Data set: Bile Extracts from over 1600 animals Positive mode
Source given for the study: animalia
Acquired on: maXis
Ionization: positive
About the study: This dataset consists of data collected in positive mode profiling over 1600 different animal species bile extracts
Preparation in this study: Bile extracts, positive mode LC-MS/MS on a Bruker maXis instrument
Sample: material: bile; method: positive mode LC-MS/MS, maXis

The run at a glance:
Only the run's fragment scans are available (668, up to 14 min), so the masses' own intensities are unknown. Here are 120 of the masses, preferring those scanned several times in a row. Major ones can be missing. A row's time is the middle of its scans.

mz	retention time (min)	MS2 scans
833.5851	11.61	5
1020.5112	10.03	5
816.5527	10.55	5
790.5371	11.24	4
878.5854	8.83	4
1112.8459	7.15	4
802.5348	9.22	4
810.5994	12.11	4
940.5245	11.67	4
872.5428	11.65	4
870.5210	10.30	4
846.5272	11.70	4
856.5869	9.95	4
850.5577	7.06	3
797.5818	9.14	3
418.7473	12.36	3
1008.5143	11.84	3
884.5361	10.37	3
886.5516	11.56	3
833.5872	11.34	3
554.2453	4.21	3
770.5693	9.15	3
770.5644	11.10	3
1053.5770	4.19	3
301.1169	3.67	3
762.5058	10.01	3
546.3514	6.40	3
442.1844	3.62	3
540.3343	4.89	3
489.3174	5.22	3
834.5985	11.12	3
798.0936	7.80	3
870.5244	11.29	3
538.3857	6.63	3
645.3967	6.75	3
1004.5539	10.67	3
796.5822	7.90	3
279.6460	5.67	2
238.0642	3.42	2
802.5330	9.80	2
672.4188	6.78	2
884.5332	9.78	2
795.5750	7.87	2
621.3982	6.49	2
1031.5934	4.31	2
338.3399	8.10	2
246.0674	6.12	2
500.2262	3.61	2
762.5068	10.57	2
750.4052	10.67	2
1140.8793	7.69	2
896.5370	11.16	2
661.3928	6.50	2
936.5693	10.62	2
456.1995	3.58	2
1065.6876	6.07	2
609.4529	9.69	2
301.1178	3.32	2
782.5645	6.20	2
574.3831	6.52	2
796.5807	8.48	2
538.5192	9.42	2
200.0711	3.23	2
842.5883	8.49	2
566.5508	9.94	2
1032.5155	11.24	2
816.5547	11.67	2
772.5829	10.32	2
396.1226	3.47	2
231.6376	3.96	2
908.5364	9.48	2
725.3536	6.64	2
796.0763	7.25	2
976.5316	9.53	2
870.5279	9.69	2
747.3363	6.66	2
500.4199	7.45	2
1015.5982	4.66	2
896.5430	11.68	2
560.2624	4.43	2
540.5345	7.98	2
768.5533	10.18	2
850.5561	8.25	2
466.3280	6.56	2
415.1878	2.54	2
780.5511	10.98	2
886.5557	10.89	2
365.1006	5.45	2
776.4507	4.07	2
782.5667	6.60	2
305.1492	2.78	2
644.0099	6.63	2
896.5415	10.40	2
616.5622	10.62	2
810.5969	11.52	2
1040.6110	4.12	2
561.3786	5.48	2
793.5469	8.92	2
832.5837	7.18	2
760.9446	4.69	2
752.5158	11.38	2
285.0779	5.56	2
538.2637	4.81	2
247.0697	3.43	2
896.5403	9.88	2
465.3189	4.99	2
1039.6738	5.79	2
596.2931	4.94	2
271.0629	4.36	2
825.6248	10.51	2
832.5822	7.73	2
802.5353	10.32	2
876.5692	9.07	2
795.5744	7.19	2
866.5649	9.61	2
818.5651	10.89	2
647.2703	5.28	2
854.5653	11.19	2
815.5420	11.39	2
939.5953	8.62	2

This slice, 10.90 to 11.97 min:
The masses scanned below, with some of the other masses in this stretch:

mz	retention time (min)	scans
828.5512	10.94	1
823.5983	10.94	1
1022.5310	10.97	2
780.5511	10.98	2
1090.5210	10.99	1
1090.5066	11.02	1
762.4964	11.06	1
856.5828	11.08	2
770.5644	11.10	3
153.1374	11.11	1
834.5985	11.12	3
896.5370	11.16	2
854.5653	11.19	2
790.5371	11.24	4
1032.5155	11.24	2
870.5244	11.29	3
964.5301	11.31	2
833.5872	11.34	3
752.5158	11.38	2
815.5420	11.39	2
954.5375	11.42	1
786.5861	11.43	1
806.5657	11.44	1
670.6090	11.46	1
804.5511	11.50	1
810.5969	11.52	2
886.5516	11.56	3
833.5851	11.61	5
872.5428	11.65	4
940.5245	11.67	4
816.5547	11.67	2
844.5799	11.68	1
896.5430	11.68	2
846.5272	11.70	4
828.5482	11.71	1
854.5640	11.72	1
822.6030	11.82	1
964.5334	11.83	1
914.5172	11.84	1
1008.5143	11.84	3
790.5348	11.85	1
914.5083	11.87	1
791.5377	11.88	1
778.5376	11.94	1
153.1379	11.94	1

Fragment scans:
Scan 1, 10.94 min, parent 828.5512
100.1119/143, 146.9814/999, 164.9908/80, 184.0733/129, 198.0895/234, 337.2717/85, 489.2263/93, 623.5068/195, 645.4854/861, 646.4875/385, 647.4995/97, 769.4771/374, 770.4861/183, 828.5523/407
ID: Composition C46H80NNaO8P+; not identified further. Confidence 0.94. Class: Glycerophospholipids. A better scan would help confirm this.
Assigned peaks:
- 100.1119: C6H14N+
- 164.9908: C2H7NaO5P+
- 769.4771: C43H71NaO8P+ (C3H9N lost)
- 770.4861: C43H72NaO8P+•
- 828.5523: C46H80NNaO8P+ precursor

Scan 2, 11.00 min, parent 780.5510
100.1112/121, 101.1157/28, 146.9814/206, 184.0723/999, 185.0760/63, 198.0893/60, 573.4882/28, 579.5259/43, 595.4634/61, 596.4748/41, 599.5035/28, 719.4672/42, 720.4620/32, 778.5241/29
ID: C44H79NO8P+; most likely C44H78NO8P as [M+H]+. No structure assigned. Confidence 0.94. Class: Glycerophospholipids.
Assigned peaks:
- 100.1112: C6H14N+

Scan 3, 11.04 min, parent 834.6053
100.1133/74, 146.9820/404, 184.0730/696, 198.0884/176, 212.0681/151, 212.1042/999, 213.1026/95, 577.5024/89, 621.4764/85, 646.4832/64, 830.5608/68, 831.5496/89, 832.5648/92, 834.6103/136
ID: Probably PC 40:6, C48H84NO8P, as [M+H]+. A better scan would help confirm this. Confidence 0.72.
Assigned peaks:
- 198.0884: C6H17NO4P+
- 212.0681: C6H15NO5P+
- 212.1042: C7H19NO4P+
- 646.4832: C35H69NO7P+ (C13H16O lost)

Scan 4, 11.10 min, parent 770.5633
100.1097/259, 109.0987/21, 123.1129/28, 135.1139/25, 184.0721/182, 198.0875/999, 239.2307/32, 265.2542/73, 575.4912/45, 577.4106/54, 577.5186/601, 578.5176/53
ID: Tentative composition C43H81NO8P+.
Assigned peaks:
- 198.0875: C6H17NO4P+
- 577.5186: C37H69O4+ (C6H12NO4P lost)

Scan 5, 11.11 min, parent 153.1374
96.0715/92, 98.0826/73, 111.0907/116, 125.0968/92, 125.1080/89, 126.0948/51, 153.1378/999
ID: Composition C9H17N2+; not identified further. Confidence 0.92.
Assigned peaks:
- 111.0907: C6H11N2+ (C3H6 lost)
- 125.1080: C7H13N2+ (C2H4 lost)
- 153.1378: C9H17N2+ precursor

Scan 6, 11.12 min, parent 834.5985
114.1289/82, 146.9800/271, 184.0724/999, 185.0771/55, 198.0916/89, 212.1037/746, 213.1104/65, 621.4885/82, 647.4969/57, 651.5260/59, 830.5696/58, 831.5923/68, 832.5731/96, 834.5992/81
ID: C48H85NO8P+; most likely C48H84NO8P as [M+H]+. No structure assigned. Confidence 0.84. Class: Glycerophospholipids.
Assigned peaks:
- 198.0916: C13H12NO+
- 212.1037: C7H19NO4P+
- 213.1104: C11H17O4+
- 647.4969: C36H72O7P+ (C12H13NO lost)
- 834.5992: C48H85NO8P+ precursor

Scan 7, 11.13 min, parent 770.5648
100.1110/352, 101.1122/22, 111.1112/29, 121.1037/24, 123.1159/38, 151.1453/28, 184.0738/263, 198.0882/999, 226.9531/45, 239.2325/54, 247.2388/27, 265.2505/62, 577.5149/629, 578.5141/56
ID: Tentative composition C43H81NO8P+.
Assigned peaks:
- 100.1110: C6H14N+
- 198.0882: C6H17NO4P+
- 265.2505: C18H33O+
- 577.5149: C37H69O4+ (C6H12NO4P lost)
- 578.5141: C36H68NO4+ (C7H13O4P lost)

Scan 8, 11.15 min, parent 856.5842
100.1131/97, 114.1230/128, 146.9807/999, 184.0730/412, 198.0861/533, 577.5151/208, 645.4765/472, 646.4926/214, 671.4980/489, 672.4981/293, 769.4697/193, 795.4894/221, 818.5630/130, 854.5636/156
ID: Comes out with scan 3, and together they fit one molecule, C48H84NO8P, as [M+H]+ there and [M+Na]+ here. Probably PC 40:6, C48H84NO8P, as [M+Na]+. Another ion of the same compound would help confirm this. Confidence 0.75.

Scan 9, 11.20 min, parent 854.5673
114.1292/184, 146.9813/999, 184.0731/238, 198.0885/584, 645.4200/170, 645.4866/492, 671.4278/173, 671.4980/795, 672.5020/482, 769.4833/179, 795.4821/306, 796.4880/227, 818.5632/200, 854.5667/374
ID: Tentative composition C48H82NNaO8P+. Confidence 0.59.
Assigned peaks:
- 796.4880: C44H72NNaO8P+ (C4H10 lost)
- 854.5667: C48H82NNaO8P+ precursor

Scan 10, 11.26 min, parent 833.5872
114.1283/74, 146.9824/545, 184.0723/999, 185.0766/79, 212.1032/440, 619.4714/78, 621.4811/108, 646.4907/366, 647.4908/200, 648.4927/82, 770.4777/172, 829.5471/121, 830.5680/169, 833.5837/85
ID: Tentative composition C46H84NNaO8P+. What was isolated is the M+1 isotope of that ion. Confidence 0.61.

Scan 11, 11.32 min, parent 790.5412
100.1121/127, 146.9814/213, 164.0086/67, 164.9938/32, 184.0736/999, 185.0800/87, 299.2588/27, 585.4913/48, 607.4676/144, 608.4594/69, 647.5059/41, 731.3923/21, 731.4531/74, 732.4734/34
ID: Tentative composition C45H77NO8P+. A better scan would help confirm this. Confidence 0.71.
Assigned peaks:
- 100.1121: C6H14N+
- 185.0800: C9H13O4+
- 647.5059: C43H67O4+

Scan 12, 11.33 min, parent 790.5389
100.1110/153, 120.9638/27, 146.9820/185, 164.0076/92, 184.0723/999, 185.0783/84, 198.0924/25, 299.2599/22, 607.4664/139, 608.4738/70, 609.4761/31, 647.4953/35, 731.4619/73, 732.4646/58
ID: Tentative composition C45H77NO8P+. A better scan would help confirm this. Confidence 0.71.
Assigned peaks:
- 100.1110: C6H14N+
- 731.4619: C42H68O8P+ (C3H9N lost)

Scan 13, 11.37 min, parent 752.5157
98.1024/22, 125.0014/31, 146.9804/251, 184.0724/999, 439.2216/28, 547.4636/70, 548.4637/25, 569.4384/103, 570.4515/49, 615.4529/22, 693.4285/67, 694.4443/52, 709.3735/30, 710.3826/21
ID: Probably PC 34:5, C42H74NO8P, as [M+H]+. Confidence 0.76.
Assigned peaks:
- 694.4443: C38H65NO8P+ (C4H10 lost)

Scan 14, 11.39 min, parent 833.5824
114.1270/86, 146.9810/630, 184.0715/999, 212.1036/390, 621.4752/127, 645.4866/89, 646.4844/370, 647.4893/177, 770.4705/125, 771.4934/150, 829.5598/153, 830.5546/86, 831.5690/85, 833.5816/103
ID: Tentatively the lipid PC 40:7 (C48H82NO8P, [M+H]+). What was isolated is the M+1 isotope of that ion. Confidence 0.60.

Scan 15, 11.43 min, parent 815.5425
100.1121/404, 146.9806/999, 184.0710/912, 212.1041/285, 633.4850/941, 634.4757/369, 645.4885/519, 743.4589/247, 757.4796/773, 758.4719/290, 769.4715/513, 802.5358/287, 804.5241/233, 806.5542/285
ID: By mass alone: 100.1121 C6H14N+. No formula scored well. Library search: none.

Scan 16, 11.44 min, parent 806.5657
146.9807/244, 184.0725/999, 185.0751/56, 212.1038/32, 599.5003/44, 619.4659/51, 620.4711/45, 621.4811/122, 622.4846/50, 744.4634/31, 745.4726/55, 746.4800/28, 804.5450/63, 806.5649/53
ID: C46H81NO8P+; most likely C46H80NO8P as [M+H]+. No structure assigned. Confidence 0.92. Class: Glycerophospholipids.
Assigned peaks:
- 599.5003: C39H67O4+
- 619.4659: C34H68O7P+ (C12H13NO lost)
- 621.4811: C34H70O7P+ (C12H11NO lost)
- 806.5649: C46H81NO8P+ precursor

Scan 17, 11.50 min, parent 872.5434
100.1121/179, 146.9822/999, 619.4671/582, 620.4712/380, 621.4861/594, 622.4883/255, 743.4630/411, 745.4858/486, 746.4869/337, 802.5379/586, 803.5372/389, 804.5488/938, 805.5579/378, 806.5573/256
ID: Tentative composition C47H80NNaO10P+. Another ion of the same compound would help confirm this. Confidence 0.55.
Assigned peaks:
- 100.1121: C6H14N+
- 803.5372: C44H79NNaO8P+•
- 805.5579: C46H80NO8P+•

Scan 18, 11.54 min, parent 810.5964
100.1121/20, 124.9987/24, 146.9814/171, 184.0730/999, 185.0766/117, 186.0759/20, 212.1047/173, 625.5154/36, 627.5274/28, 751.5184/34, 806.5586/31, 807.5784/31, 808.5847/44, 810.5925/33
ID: C46H85NO8P+; most likely C46H84NO8P as [M+H]+. No structure assigned. Confidence 0.92. Class: Glycerophospholipids.
Assigned peaks:
- 212.1047: C7H19NO4P+
- 810.5925: C46H85NO8P+ precursor

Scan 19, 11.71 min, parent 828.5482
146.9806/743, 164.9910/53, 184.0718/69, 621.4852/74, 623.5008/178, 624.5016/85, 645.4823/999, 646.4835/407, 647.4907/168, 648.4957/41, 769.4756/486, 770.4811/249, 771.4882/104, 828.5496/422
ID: Composition C46H80NNaO8P+; not identified further. Confidence 0.98. Class: Glycerophospholipids.
Assigned peaks:
- 164.9910: C2H7NaO5P+
- 769.4756: C43H71NaO8P+ (C3H9N lost)
- 770.4811: C43H72NaO8P+•
- 771.4882: C43H73NaO8P+ (C3H7N lost)
- 828.5496: C46H80NNaO8P+ precursor

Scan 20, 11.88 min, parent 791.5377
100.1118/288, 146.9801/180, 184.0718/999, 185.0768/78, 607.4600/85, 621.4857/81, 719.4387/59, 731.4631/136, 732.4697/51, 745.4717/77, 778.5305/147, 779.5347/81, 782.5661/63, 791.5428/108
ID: Tentative composition C43H78NNaO8P+. Confidence 0.86. Class: Glycerophospholipids. What was isolated is the M+1 isotope of that ion.

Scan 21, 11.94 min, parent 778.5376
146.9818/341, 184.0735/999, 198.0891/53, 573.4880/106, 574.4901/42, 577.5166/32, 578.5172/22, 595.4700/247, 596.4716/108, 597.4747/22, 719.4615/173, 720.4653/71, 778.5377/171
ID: [M+H]+ of PC 36:6, C44H76NO8P. Confidence 0.98.
Assigned peaks:
- 198.0891: C6H17NO4P+
- 573.4880: C37H65O4+
- 719.4615: C41H68O8P+ (C3H9N lost)
- 778.5377: C44H77NO8P+ precursor

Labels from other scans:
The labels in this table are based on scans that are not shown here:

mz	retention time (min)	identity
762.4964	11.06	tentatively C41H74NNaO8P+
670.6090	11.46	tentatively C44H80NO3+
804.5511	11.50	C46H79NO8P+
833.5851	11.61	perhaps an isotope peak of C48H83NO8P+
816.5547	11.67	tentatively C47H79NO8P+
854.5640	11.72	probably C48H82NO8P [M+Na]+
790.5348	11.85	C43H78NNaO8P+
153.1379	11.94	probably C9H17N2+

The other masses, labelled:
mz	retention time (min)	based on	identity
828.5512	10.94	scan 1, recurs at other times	probably C46H80NNaO8P+ (perhaps background, or a peak's tail)
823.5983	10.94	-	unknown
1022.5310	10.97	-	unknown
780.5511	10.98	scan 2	probably C44H78NO8P [M+H]+
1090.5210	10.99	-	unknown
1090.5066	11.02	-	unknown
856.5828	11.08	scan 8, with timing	probably [M+Na]+ of the molecule that gives 834.5985 (likely PC 40:6)
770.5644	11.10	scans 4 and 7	tentatively C43H81NO8P+
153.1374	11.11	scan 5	C9H17N2+
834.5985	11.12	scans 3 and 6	likely PC 40:6, C48H84NO8P [M+H]+
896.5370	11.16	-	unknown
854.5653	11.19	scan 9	tentatively C48H82NNaO8P+
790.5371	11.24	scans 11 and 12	tentatively C45H77NO8P+
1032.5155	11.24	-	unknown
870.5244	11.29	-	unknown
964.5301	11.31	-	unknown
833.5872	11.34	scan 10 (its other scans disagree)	perhaps an isotope peak of C46H84NNaO8P+
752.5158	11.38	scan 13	likely PC 34:5, C42H74NO8P [M+H]+
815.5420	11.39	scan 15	unknown
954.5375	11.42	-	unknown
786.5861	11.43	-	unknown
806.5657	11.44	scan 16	probably C46H80NO8P [M+H]+
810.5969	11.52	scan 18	probably C46H84NO8P [M+H]+
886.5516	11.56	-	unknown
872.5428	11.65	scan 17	tentatively C47H80NNaO10P+
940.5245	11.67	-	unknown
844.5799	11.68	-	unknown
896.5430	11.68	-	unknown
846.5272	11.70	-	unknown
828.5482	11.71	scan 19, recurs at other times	C46H80NNaO8P+ (perhaps background, or a peak's tail)
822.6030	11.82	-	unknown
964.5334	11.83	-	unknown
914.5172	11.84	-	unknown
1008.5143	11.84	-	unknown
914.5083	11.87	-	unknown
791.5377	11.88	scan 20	perhaps an isotope peak of C43H78NNaO8P+
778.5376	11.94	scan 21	PC 36:6, C44H76NO8P [M+H]+

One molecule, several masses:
- At 11.12 min, 2 masses probably come from one molecule, likely PC 40:6 (C48H84NO8P): 834.5985 [M+H]+ and 856.5828 [M+Na]+.